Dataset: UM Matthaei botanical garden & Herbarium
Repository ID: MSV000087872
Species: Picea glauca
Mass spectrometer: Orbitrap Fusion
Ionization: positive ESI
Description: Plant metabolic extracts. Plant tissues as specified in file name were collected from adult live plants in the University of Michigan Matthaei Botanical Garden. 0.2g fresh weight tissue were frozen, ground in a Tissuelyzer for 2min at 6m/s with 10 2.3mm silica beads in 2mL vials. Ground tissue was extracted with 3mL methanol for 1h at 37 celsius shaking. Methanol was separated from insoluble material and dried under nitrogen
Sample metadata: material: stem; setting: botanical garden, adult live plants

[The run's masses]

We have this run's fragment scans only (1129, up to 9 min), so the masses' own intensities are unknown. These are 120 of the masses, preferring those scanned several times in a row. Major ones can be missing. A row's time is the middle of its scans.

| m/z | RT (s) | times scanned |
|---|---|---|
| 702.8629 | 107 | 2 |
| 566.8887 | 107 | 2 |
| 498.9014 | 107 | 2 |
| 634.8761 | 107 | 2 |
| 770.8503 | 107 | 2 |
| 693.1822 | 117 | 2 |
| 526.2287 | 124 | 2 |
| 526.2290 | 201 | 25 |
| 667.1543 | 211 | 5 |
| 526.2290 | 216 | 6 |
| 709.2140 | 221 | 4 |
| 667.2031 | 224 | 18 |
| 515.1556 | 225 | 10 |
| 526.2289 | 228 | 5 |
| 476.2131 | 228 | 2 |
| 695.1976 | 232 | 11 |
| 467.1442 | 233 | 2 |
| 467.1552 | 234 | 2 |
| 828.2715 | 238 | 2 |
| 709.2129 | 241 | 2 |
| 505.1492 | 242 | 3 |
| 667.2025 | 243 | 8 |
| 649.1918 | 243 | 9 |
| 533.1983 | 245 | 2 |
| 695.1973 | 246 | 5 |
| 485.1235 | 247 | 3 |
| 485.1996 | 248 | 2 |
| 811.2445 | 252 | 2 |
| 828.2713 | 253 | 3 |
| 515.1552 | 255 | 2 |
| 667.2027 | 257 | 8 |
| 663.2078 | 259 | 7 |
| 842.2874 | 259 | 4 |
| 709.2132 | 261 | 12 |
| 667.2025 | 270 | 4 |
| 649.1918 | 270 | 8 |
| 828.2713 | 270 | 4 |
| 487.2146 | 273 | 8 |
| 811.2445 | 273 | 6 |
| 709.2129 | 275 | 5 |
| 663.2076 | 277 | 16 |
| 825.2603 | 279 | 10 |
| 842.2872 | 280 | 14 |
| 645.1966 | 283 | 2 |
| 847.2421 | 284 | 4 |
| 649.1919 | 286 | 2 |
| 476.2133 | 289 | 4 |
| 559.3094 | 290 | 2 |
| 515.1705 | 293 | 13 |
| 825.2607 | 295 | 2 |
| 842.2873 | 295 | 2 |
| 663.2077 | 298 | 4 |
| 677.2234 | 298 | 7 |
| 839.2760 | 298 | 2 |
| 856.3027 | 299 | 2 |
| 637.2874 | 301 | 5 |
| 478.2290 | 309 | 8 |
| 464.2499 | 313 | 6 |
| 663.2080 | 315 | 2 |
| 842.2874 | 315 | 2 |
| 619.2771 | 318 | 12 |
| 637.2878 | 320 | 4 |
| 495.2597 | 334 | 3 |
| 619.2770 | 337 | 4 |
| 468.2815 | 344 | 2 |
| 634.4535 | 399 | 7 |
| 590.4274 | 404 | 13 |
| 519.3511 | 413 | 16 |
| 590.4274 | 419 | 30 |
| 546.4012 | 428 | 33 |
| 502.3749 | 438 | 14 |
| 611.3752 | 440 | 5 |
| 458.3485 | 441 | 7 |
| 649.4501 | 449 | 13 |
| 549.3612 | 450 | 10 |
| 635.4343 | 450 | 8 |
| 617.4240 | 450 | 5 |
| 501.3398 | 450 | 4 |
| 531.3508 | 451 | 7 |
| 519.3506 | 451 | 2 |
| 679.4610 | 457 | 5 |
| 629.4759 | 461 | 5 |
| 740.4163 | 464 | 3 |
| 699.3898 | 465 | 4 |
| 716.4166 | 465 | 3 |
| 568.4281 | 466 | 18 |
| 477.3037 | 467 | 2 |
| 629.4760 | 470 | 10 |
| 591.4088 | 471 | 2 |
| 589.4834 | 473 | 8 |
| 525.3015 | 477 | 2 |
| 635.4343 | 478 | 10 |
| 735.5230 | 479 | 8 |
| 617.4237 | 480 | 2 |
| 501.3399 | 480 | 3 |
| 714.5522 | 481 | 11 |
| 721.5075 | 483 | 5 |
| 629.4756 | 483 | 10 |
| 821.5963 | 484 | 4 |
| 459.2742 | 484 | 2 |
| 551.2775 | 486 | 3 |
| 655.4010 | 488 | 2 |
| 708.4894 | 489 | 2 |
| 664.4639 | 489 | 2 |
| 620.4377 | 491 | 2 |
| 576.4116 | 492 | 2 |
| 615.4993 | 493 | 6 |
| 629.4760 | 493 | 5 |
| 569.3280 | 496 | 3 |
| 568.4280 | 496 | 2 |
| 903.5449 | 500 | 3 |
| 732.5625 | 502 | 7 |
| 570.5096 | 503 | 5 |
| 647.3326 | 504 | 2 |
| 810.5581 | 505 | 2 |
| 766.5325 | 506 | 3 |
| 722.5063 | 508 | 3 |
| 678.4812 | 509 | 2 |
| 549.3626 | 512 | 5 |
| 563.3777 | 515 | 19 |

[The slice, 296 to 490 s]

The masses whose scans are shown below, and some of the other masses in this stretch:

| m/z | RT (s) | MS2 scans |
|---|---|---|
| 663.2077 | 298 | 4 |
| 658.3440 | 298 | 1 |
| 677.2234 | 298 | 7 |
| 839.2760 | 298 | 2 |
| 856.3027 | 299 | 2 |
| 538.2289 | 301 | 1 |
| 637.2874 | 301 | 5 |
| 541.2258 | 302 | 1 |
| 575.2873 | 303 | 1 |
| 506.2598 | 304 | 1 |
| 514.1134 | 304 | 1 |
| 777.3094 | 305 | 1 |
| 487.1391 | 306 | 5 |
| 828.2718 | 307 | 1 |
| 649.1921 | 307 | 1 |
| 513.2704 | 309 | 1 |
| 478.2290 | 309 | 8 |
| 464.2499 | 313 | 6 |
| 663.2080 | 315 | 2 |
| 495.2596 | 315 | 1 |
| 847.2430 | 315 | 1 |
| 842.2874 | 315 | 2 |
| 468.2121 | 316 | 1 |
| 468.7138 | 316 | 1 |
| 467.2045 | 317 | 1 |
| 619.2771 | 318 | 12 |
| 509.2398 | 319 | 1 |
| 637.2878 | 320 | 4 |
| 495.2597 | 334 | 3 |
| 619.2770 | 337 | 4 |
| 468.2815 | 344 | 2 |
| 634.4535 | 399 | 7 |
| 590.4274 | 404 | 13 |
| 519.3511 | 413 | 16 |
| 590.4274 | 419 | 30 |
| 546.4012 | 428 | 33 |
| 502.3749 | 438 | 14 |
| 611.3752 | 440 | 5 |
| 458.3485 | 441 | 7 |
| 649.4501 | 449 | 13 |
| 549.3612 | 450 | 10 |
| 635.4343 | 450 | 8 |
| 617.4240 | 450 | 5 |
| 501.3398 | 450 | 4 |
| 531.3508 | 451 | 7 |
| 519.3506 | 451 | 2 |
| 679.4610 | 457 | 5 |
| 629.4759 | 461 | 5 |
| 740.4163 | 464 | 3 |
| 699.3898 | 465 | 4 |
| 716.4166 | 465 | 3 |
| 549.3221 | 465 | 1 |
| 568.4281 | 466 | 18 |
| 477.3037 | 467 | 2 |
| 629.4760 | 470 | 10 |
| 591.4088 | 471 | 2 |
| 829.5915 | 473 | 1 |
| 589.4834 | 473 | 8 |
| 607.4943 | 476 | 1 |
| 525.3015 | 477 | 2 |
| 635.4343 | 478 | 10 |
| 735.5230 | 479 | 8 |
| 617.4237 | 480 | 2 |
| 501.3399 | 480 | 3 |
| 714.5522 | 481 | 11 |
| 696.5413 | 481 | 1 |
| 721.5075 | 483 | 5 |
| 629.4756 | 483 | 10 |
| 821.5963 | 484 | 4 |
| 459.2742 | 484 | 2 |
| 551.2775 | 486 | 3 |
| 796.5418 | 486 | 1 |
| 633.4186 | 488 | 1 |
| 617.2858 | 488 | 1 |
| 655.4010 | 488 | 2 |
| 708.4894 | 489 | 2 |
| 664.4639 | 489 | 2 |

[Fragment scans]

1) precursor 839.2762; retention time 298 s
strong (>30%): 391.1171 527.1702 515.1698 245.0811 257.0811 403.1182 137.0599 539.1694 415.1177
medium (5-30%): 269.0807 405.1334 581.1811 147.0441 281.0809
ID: Ion C42H47O18+, likely [M+H]+ of C42H46O18; structure open. Confidence 0.98.
Peaks:
- 137.0599 = C8H9O2+
- 147.0441 = C9H7O2+
- 245.0811 = C14H13O4+
- 257.0811 = C15H13O4+
- 269.0807 = C16H13O4+
- 281.0809 = C17H13O4+
- 391.1171 = C23H19O6+
- 403.1182 = C24H19O6+
- 405.1334 = C24H21O6+
- 415.1177 = C25H19O6+
- 515.1698 = C30H27O8+
- 527.1702 = C31H27O8+
- 539.1694 = C32H27O8+
- 581.1811 = C34H29O9+

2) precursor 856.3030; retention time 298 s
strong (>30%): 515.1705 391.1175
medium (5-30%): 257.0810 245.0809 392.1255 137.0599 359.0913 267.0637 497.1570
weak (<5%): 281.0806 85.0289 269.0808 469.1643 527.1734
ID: Comes out with scan 1, and together they fit one molecule, C42H46O18, as [M+H]+ there and [M+NH4]+ here. So this ion is probably C42H50NO18+.
Peaks:
- 137.0599 = C8H9O2+
- 245.0809 = C14H13O4+
- 257.0810 = C15H13O4+
- 281.0806 = C17H13O4+
- 359.0913 = C22H15O5+
- 391.1175 = C23H19O6+
- 392.1255 = C23H20O6+•
- 515.1705 = C30H27O8+

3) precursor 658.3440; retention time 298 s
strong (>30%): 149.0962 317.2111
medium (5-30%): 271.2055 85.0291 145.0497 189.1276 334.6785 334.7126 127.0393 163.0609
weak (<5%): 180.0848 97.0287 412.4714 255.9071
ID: Ion C32H52NO13+, likely [M+NH4]+ of C32H48O13; structure open. Confidence 0.98. Likely class: Prenol lipids.
Peaks:
- 85.0291 = C4H5O2+
- 97.0287 = C5H5O2+
- 127.0393 = C6H7O3+
- 145.0497 = C6H9O4+
- 149.0962 = C10H13O+
- 163.0609 = C6H11O5+
- 189.1276 = C13H17O+
- 271.2055 = C19H27O+
- 317.2111 = C20H29O3+

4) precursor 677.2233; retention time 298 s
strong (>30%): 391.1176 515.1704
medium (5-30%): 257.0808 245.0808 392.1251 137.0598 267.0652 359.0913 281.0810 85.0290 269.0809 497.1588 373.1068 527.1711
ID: Ion C36H37O13+, likely [M+H]+ of C36H36O13; structure open. Confidence 0.95.
Peaks:
- 85.0290 = C4H5O2+
- 137.0598 = C8H9O2+
- 245.0808 = C14H13O4+
- 257.0808 = C15H13O4+
- 267.0652 = C16H11O4+
- 269.0809 = C16H13O4+
- 281.0810 = C17H13O4+
- 359.0913 = C22H15O5+
- 373.1068 = C23H17O5+
- 391.1176 = C23H19O6+
- 392.1251 = C23H20O6+•
- 497.1588 = C30H25O7+
- 515.1704 = C30H27O8+
- 527.1711 = C31H27O8+

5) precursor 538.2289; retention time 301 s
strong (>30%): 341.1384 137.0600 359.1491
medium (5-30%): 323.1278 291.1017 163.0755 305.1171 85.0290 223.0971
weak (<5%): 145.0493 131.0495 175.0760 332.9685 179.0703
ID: [M+NH4]+ of C26H32O11; a weak lead is Matairesinoside, COc1cc(CC2COC(=O)C2Cc2ccc(OC3OC(CO)C(O)C(O)C3O)c(OC)c2)ccc1O or something close to it. Confidence 0.53. Likely class: Lignan glycosides.
Peaks:
- 85.0290 = C4H5O2+
- 137.0600 = C8H9O2+
- 145.0493 = C6H9O4+
- 163.0755 = C10H11O2+
- 223.0971 = C12H15O4+
- 291.1017 = C19H15O3+
- 341.1384 = C20H21O5+
- 359.1491 = C20H23O6+

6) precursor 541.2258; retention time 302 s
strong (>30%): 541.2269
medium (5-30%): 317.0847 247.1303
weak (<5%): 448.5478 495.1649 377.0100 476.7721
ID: Composition C24H38NaO12+; not identified further. Confidence 0.92.
Peaks:
- 247.1303 = C13H20NaO3+
- 317.0847 = C11H18NaO9+
- 541.2269 = C24H38NaO12+ (precursor)

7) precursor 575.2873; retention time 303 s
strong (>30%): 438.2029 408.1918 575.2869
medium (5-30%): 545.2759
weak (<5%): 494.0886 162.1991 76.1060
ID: Ion formula probably C32H39N4O6+. Confidence 0.63.
Peaks:
- 408.1918 = C23H26N3O4+
- 438.2029 = C24H28N3O5+
- 545.2759 = C31H37N4O5+ loss of CH2O
- 575.2869 = C32H39N4O6+ (precursor)

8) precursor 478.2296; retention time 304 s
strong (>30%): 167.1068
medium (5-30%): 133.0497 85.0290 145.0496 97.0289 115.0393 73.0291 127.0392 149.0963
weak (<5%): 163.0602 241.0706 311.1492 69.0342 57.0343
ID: Ion C21H36NO11+, likely [M+NH4]+ of C21H32O11; structure open. Confidence 1.00.
Candidates for C21H32O11 [M+NH4]+, with the chance of each:
- C=C(C)C1CC=C(C(=O)OC2OC(COC3OCC(O)C(O)C3O)C(O)C(O)C2O)CC1 (5%)
- CC1(C)C2CC=C(C(=O)OC3OC(COC4OCC(O)C(O)C4O)C(O)C(O)C3O)C1C2 (5%)
- other (90%)
Peaks:
- 73.0291 = C3H5O2+
- 85.0290 = C4H5O2+
- 97.0289 = C5H5O2+
- 115.0393 = C5H7O3+
- 127.0392 = C6H7O3+
- 133.0497 = C5H9O4+
- 145.0496 = C6H9O4+
- 149.0963 = C10H13O+
- 163.0602 = C6H11O5+
- 167.1068 = C10H15O2+

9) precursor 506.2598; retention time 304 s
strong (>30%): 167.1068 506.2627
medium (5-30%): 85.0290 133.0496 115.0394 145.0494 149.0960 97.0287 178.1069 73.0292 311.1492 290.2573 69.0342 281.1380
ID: Ion formula probably C23H40NO11+. Confidence 0.88.
Peaks:
- 69.0342 = C4H5O+
- 73.0292 = C3H5O2+
- 85.0290 = C4H5O2+
- 97.0287 = C5H5O2+
- 115.0394 = C5H7O3+
- 133.0496 = C5H9O4+
- 145.0494 = C6H9O4+
- 149.0960 = C10H13O+
- 167.1068 = C10H15O2+
- 178.1069 = C7H16NO4+
- 281.1380 = C15H21O5+
- 311.1492 = C16H23O6+
- 506.2627 = C23H40NO11+ (precursor)

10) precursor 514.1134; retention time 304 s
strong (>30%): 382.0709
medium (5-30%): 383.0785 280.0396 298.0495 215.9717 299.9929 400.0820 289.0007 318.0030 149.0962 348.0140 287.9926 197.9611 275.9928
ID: Losses from the precursor: C5H8O4 to 382.0709. Low-mass fragments fit 149.0962 C10H13O+.

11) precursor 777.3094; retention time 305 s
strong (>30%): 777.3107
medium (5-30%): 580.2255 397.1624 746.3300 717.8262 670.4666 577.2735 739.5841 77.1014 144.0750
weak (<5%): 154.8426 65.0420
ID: Ion formula probably C40H50NaO14+. This scan alone may not settle the call.

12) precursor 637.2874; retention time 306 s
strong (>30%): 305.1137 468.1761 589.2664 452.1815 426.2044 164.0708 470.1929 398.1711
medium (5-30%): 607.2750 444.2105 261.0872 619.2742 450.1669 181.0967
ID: Ion formula probably C33H41N4O9+. This ion alone may not settle the call. Confidence 0.72.
Peaks:
- 164.0708 = C9H10NO2+
- 181.0967 = C9H13N2O2+
- 261.0872 = C13H13N2O4+
- 305.1137 = C15H17N2O5+
- 398.1711 = C21H24N3O5+
- 450.1669 = C24H24N3O6+
- 452.1815 = C24H26N3O6+
- 468.1761 = C24H26N3O7+
- 470.1929 = C24H28N3O7+
- 589.2664 = C32H37N4O7+ loss of CH4O2
- 607.2750 = C32H39N4O8+ loss of CH2O
- 619.2742 = C33H39N4O8+ loss of H2O

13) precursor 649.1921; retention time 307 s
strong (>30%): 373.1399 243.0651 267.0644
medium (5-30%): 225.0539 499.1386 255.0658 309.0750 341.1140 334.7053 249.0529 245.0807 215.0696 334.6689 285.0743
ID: Ion formula probably C34H33O13+. Confidence 0.80. Likely class: 2-arylbenzofuran flavonoids.
Peaks:
- 215.0696 = C13H11O3+
- 225.0539 = C14H9O3+
- 243.0651 = C14H11O4+
- 245.0807 = C14H13O4+
- 255.0658 = C15H11O4+
- 267.0644 = C16H11O4+
- 309.0750 = C18H13O5+
- 499.1386 = C29H23O8+

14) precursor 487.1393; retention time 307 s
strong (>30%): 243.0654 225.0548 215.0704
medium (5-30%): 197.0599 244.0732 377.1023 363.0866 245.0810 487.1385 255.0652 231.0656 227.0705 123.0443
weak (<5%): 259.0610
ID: [M+H]+ of C28H22O8; a weak lead is cassigarol E, Oc1cc(O)cc(C=Cc2ccc3c(c2)OC(c2ccc(O)c(O)c2)C(c2cc(O)cc(O)c2)O3)c1 or something close to it. Confidence 0.51.
Candidates for C28H22O8 [M+H]+, with the chance of each:
- cassigarol E, Oc1cc(O)cc(C=Cc2ccc3c(c2)OC(c2ccc(O)c(O)c2)C(c2cc(O)cc(O)c2)O3)c1 (10%)
- Maackin, Oc1cc(O)cc(C=Cc2ccc3c(c2)OC(c2cc(O)cc(O)c2)C(c2ccc(O)c(O)c2)O3)c1 (10%)
- other (80%)
Peaks:
- 123.0443 = C7H7O2+
- 197.0599 = C13H9O2+
- 215.0704 = C13H11O3+
- 225.0548 = C14H9O3+
- 227.0705 = C14H11O3+
- 231.0656 = C13H11O4+
- 243.0654 = C14H11O4+
- 244.0732 = C14H12O4+•
- 245.0810 = C14H13O4+
- 255.0652 = C15H11O4+
- 259.0610 = C14H11O5+
- 363.0866 = C21H15O6+
- 377.1023 = C22H17O6+
- 487.1385 = C28H23O8+ (precursor)

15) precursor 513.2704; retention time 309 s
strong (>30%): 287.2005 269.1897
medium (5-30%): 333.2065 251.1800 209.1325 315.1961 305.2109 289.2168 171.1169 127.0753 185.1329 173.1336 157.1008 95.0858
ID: Ion C26H41O10+, likely [M+H]+ of C26H40O10; structure open. Confidence 0.79. Likely class: Prenol lipids.
Peaks:
- 95.0858 = C7H11+
- 127.0753 = C7H11O2+
- 157.1008 = C12H13+
- 171.1169 = C13H15+
- 173.1336 = C13H17+
- 185.1329 = C14H17+
- 209.1325 = C16H17+
- 251.1800 = C19H23+
- 269.1897 = C19H25O+
- 287.2005 = C19H27O2+
- 289.2168 = C19H29O2+
- 305.2109 = C19H29O3+
- 315.1961 = C20H27O3+
- 333.2065 = C20H29O4+

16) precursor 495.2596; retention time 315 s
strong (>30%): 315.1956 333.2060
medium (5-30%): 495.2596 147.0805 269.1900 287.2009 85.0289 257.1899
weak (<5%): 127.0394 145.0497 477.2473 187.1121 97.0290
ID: Composition C26H39O9+; not identified further. Confidence 0.94. Likely class: Prenol lipids.
Peaks:
- 85.0289 = C4H5O2+
- 127.0394 = C6H7O3+
- 145.0497 = C6H9O4+
- 147.0805 = C10H11O+
- 257.1899 = C18H25O+
- 269.1900 = C19H25O+
- 287.2009 = C19H27O2+
- 315.1956 = C20H27O3+
- 333.2060 = C20H29O4+
- 495.2596 = C26H39O9+ (precursor)

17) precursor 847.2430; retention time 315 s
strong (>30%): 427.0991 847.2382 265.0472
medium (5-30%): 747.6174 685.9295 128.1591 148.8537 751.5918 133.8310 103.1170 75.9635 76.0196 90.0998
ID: Ion C41H44NaO18+, likely [M+Na]+ of C41H44O18; structure open. This ion alone may not settle the call. Confidence 0.90.
Peaks:
- 265.0472 = C14H10NaO4+
- 847.2382 = C41H44NaO18+ (precursor)

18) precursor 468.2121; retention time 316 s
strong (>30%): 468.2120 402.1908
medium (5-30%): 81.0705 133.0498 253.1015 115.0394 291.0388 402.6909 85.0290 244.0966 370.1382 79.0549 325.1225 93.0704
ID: Tentative formulas, best first: C25H30N3O6+ 0.31. Low-mass fragments fit 115.0394 C5H7O3+, 93.0704 C7H9+, 85.0290 C4H5O2+, 81.0705 C6H9+, 79.0549 C6H7+.

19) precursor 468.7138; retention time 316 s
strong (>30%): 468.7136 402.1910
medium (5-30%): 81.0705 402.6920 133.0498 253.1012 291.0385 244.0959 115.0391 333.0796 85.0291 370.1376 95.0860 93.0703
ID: Low-mass fragments fit 115.0391 C5H7O3+, 95.0860 C7H11+, 93.0703 C7H9+, 85.0291 C4H5O2+, 81.0705 C6H9+.

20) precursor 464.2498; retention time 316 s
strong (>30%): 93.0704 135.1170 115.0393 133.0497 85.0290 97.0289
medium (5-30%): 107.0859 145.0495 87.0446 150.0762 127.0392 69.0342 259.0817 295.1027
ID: Ion C21H38NO10+, likely [M+NH4]+ of C21H34O10; structure open. Confidence 1.00. Likely class: Prenol lipids.
Candidates for C21H34O10 [M+NH4]+, with the chance of each:
- CC1(C)C2CC=C(COC3OC(COC4OCC(O)(CO)C4O)C(O)C(O)C3O)C1C2 (7%)
- CC1(C)C2CC=C(COC3OC(COC4OC(CO)C(O)C4O)C(O)C(O)C3O)C1C2 (6%)
- CC1(C)C2C=C(COC3OC(COC4OCC(O)(CO)C4O)C(O)C(O)C3O)CC1C2 (6%)
- CC1(C)C2CC=C(COC3OC(COC4OCC(O)C(O)C4O)C(O)C(O)C3O)C1C2 (5%)
- other (76%)
Peaks:
- 69.0342 = C4H5O+
- 85.0290 = C4H5O2+
- 87.0446 = C4H7O2+
- 93.0704 = C7H9+
- 97.0289 = C5H5O2+
- 107.0859 = C8H11+
- 115.0393 = C5H7O3+
- 127.0392 = C6H7O3+
- 133.0497 = C5H9O4+
- 135.1170 = C10H15+
- 145.0495 = C6H9O4+
- 150.0762 = C5H12NO4+
- 259.0817 = C11H15O7+
- 295.1027 = C11H19O9+

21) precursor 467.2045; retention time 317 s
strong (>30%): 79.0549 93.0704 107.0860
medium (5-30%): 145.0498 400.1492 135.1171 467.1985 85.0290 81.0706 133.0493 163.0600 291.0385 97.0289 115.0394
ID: Ion formula probably C25H32NaO7+. Confidence 0.57.
Peaks:
- 79.0549 = C6H7+
- 81.0706 = C6H9+
- 85.0290 = C4H5O2+
- 93.0704 = C7H9+
- 97.0289 = C5H5O2+
- 107.0860 = C8H11+
- 115.0394 = C5H7O3+
- 133.0493 = C5H9O4+
- 135.1171 = C10H15+
- 145.0498 = C6H9O4+
- 163.0600 = C6H11O5+
- 400.1492 = C20H25NaO7+•

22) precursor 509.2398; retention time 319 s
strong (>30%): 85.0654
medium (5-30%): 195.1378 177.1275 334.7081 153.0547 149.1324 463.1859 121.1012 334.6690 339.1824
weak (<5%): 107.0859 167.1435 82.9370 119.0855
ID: Composition C26H37O10+; not identified further. This scan alone may not settle the call. Confidence 0.91.
Peaks:
- 85.0654 = C5H9O+
- 121.1012 = C9H13+
- 149.1324 = C11H17+
- 153.0547 = C8H9O3+
- 177.1275 = C12H17O+
- 195.1378 = C12H19O2+

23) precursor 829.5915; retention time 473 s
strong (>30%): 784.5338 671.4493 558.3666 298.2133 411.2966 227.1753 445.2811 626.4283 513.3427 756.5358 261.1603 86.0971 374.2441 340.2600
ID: Losses from the precursor: C2H7N to 784.5338. Low-mass fragments fit 86.0971 C5H12N+.

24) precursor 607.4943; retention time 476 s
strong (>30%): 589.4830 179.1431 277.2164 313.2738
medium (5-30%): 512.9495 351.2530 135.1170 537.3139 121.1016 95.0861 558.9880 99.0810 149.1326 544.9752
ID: Ion formula probably C37H67O6+.
Peaks:
- 95.0861 = C7H11+
- 99.0810 = C6H11O+
- 121.1016 = C9H13+
- 135.1170 = C10H15+
- 149.1326 = C11H17+
- 179.1431 = C12H19O+
- 277.2164 = C18H29O2+
- 313.2738 = C19H37O3+
- 351.2530 = C21H35O4+
- 589.4830 = C37H65O5+ loss of H2O

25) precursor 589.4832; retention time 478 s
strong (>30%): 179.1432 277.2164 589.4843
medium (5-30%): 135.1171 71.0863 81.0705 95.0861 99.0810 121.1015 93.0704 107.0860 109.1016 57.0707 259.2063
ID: Level 4: C37H65O5+.
Peaks:
- 57.0707 = C4H9+
- 71.0863 = C5H11+
- 81.0705 = C6H9+
- 93.0704 = C7H9+
- 95.0861 = C7H11+
- 99.0810 = C6H11O+
- 107.0860 = C8H11+
- 109.1016 = C8H13+
- 121.1015 = C9H13+
- 135.1171 = C10H15+
- 179.1432 = C12H19O+
- 259.2063 = C18H27O+
- 277.2164 = C18H29O2+
- 589.4843 = C37H65O5+ (precursor)

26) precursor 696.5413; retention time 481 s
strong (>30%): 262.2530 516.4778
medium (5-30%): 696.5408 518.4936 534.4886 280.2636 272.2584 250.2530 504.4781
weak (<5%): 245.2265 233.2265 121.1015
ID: Ion C40H74NO8+, likely [M+H]+ of C40H73NO8; structure open. Confidence 0.97. Likely class: Sphingolipids.
Peaks:
- 245.2265 = C18H29+
- 250.2530 = C17H32N+
- 262.2530 = C18H32N+
- 272.2584 = C16H34NO2+
- 280.2636 = C18H34NO+
- 504.4781 = C33H62NO2+
- 516.4778 = C34H62NO2+
- 518.4936 = C34H64NO2+
- 534.4886 = C34H64NO3+
- 696.5408 = C40H74NO8+ (precursor)

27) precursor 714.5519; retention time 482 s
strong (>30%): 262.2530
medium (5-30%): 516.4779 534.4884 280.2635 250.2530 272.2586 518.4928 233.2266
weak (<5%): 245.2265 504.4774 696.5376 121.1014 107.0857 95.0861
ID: A weak lead: HexCer 34:2;O3, C40H75NO9, [M+H]+. Confidence 0.63.
Peaks:
- 233.2266 = C17H29+
- 245.2265 = C18H29+
- 250.2530 = C17H32N+
- 262.2530 = C18H32N+
- 272.2586 = C16H34NO2+
- 280.2635 = C18H34NO+
- 504.4774 = C33H62NO2+
- 516.4779 = C34H62NO2+
- 518.4928 = C34H64NO2+
- 534.4884 = C34H64NO3+

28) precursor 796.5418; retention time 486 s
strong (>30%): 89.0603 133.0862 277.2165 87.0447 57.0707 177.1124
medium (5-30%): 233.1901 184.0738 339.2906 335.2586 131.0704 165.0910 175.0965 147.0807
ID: Ion C40H78NO14+, likely [M+NH4]+ of C40H74O14; structure open. Confidence 0.96. Likely class: Benzene and substituted derivatives.
Candidates for C40H74O14 [M+NH4]+, with the chance of each:
- Triton X-100.13, CC(C)(C)CC(C)(C)c1ccc(OCCOCCOCCOCCOCCOCCOCCOCCOCCOCCOCCOCCOCCO)cc1 (48%)
- CCCCCCCCc1ccc(OCCOCCOCCOCCOCCOCCOCCOCCOCCOCCOCCOCCOCCO)cc1 (15%)
- other (37%)
Peaks:
- 57.0707 = C4H9+
- 87.0447 = C4H7O2+
- 89.0603 = C4H9O2+
- 131.0704 = C6H11O3+
- 133.0862 = C6H13O3+
- 147.0807 = C10H11O+
- 165.0910 = C10H13O2+
- 175.0965 = C8H15O4+
- 177.1124 = C8H17O4+
- 233.1901 = C16H25O+
- 277.2165 = C18H29O2+
- 335.2586 = C21H35O3+
- 339.2906 = C21H39O3+

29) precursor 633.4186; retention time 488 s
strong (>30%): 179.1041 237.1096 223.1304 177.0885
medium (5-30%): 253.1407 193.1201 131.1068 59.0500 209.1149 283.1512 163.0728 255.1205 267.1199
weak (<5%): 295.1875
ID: Low-mass fragments fit 131.1068 C7H15O2+, 59.0500 C3H7O+.

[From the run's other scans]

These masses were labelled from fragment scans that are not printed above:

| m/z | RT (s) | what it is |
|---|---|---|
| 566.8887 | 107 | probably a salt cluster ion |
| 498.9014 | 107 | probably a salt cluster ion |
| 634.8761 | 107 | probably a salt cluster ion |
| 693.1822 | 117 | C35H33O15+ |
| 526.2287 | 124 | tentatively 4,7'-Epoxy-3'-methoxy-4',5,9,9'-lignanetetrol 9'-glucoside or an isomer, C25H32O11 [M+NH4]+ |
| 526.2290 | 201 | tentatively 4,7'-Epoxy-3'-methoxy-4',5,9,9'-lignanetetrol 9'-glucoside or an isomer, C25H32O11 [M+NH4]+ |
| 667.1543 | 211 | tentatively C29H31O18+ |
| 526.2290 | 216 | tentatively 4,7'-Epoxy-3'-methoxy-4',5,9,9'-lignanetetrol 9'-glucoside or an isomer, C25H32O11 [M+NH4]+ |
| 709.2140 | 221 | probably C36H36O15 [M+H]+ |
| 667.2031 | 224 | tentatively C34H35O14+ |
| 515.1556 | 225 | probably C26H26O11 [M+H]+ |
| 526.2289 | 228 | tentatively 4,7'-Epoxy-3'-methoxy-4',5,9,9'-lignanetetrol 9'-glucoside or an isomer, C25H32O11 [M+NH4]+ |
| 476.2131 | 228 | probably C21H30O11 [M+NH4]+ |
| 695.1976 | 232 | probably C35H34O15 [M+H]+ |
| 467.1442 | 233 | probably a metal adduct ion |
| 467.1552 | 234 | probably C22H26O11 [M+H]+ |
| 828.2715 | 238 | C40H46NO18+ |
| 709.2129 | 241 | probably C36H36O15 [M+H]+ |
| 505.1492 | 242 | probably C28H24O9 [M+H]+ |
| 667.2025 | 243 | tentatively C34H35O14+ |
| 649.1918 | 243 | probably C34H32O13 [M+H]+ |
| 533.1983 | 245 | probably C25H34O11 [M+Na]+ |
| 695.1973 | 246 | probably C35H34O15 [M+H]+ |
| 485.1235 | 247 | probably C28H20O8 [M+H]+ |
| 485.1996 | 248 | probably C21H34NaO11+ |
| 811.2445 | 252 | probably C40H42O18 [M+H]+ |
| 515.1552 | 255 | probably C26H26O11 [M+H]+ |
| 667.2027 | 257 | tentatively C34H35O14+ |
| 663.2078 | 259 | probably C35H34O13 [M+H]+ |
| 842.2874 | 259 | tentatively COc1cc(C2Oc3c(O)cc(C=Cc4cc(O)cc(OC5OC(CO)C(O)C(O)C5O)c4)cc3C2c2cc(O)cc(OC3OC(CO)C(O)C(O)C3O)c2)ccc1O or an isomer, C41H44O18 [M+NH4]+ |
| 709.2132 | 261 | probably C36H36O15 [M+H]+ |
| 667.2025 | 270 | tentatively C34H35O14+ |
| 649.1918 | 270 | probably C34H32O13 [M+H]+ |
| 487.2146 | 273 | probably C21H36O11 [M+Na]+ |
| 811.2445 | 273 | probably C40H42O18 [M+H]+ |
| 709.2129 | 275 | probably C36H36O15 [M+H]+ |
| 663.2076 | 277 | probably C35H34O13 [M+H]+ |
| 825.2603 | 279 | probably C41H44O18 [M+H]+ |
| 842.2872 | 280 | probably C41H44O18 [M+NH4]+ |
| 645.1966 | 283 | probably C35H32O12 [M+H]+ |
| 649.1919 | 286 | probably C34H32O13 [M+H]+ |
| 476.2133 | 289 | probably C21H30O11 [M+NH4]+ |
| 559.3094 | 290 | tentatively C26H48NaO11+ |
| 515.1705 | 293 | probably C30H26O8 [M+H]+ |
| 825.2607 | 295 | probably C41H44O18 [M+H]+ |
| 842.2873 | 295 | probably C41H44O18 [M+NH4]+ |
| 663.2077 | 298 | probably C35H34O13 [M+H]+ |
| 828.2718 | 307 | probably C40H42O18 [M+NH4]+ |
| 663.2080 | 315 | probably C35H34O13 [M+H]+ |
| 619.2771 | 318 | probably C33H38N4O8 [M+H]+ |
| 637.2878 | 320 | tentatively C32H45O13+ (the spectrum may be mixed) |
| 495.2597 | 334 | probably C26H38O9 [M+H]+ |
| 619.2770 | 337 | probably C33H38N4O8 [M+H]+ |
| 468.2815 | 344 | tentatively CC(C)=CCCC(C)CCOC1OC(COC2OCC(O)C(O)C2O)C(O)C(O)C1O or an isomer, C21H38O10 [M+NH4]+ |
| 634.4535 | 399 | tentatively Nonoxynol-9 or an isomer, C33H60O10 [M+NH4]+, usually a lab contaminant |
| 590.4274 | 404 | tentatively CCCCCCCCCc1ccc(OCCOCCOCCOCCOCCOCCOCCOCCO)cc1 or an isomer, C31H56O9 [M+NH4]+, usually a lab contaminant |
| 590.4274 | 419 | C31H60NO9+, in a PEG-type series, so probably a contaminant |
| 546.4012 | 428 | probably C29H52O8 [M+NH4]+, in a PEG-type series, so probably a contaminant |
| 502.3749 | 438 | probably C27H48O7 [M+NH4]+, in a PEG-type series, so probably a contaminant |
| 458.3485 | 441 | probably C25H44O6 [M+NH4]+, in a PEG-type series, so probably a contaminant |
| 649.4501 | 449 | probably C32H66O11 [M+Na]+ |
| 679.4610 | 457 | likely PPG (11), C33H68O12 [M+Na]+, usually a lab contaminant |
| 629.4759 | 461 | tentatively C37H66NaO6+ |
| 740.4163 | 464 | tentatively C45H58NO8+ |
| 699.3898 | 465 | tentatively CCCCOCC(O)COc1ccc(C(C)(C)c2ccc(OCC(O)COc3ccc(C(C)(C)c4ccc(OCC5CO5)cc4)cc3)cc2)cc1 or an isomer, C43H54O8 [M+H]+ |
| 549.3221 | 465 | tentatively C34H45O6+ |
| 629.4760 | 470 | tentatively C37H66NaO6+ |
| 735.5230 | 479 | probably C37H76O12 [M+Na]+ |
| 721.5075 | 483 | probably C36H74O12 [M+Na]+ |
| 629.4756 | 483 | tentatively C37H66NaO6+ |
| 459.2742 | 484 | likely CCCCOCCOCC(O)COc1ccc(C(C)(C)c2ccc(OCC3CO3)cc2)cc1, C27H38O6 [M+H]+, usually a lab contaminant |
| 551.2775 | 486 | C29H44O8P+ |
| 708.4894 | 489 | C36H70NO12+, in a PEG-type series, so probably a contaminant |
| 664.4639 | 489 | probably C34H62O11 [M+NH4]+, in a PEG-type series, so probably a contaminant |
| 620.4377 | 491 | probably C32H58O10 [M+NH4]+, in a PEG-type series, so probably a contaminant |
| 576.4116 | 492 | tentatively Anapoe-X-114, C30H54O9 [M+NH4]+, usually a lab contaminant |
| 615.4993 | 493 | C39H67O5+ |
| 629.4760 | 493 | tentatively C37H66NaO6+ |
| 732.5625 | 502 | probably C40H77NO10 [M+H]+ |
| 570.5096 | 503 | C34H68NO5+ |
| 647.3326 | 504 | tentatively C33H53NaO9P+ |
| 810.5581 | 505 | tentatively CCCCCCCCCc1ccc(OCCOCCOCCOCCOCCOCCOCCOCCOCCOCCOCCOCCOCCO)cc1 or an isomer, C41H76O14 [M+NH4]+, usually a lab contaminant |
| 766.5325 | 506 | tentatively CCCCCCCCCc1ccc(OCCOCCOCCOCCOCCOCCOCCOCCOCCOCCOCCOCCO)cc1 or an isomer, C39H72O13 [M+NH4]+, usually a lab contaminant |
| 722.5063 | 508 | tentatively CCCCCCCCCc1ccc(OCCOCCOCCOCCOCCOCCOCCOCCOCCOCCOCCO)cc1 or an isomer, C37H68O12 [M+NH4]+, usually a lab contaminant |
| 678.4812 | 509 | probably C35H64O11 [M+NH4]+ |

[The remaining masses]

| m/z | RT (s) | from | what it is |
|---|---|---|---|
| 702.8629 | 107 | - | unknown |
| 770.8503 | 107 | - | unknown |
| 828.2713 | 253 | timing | probably [M+NH4]+ of the molecule that gives 811.2445 (C40H42O18) |
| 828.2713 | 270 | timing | probably [M+NH4]+ of the molecule that gives 811.2445 (C40H42O18) |
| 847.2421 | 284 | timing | probably [M+Na]+ of the molecule that gives 842.2872 (C41H44O18) |
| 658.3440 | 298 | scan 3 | probably C32H48O13 [M+NH4]+ |
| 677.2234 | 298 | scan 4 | probably C36H36O13 [M+H]+ |
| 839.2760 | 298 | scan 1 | probably C42H46O18 [M+H]+ |
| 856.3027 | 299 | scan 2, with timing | probably [M+NH4]+ of the molecule that gives 839.2760 (C42H46O18) |
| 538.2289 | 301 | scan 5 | tentatively Matairesinoside or an isomer, C26H32O11 [M+NH4]+ |
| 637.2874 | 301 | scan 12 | tentatively C33H41N4O9+ |
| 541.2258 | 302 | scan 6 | C24H38NaO12+ |
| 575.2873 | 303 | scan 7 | tentatively C32H39N4O6+ |
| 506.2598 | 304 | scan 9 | tentatively C23H40NO11+ |
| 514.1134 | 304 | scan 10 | unknown |
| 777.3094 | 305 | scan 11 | tentatively C40H50NaO14+ |
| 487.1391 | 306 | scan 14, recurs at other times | tentatively cassigarol E or an isomer, C28H22O8 [M+H]+ (perhaps background, or a peak's tail) |
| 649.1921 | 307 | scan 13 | tentatively C34H33O13+ |
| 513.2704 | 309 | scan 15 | probably C26H40O10 [M+H]+ |
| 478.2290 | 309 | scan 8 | probably C21H32O11 [M+NH4]+ |
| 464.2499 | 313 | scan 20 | probably C21H34O10 [M+NH4]+ |
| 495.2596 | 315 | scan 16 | C26H39O9+ |
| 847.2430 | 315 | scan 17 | probably C41H44O18 [M+Na]+ |
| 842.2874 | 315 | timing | probably [M+NH4]+ of the molecule that gives 847.2430 (C41H44O18) |
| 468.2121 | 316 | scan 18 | unknown |
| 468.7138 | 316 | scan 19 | unknown |
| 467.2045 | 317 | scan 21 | tentatively C25H32NaO7+ |
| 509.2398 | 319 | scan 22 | probably C26H37O10+ |
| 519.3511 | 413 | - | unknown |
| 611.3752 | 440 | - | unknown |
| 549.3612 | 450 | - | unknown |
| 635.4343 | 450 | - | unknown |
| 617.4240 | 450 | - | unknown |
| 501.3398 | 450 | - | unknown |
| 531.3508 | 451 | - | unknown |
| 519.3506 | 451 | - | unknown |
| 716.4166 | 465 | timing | probably [M+NH4]+ of the molecule that gives 699.3898 (C43H54O8) |
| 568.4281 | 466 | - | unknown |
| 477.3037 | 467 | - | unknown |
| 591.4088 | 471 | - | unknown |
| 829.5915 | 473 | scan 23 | unknown |
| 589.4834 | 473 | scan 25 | C37H65O5+ |
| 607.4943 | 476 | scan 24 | tentatively C37H67O6+ |
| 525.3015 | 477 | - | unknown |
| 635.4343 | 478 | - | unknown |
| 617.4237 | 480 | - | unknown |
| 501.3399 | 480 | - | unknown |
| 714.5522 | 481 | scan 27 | tentatively HexCer 34:2;O3, C40H75NO9 [M+H]+ |
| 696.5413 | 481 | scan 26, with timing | probably [M+H-H2O]+ of the molecule that gives 714.5522 (tentatively HexCer 34:2;O3) |
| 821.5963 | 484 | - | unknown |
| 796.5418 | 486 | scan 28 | probably C40H74O14 [M+NH4]+, in a PEG-type series, so probably a contaminant |
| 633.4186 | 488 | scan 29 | unknown |
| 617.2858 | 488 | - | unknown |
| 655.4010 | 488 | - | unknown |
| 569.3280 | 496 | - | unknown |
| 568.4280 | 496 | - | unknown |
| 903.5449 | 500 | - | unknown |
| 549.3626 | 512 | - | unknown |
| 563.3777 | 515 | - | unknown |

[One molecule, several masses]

- At 252 s, 2 masses probably come from one molecule, C40H42O18: 811.2445 [M+H]+ and 828.2713 [M+NH4]+.
- At 273 s, 2 masses probably come from one molecule, C40H42O18: 811.2445 [M+H]+ and 828.2713 [M+NH4]+.
- At 280 s, 2 masses probably come from one molecule, C41H44O18: 842.2872 [M+NH4]+ and 847.2421 [M+Na]+.
- At 298 s, 2 masses probably come from one molecule, C42H46O18: 839.2760 [M+H]+ and 856.3027 [M+NH4]+.
- At 315 s, 2 masses probably come from one molecule, C41H44O18: 847.2430 [M+Na]+ and 842.2874 [M+NH4]+.
- At 465 s, 2 masses probably come from one molecule, tentatively CCCCOCC(O)COc1ccc(C(C)(C)c2ccc(OCC(O)COc3ccc(C(C)(C)c4ccc(OCC5CO5)cc4)cc3)cc2)cc1 or an isomer (C43H54O8): 699.3898 [M+H]+ and 716.4166 [M+NH4]+.
- At 481 s, 2 masses probably come from one molecule, tentatively HexCer 34:2;O3 (C40H75NO9): 714.5522 [M+H]+ and 696.5413 [M+H-H2O]+.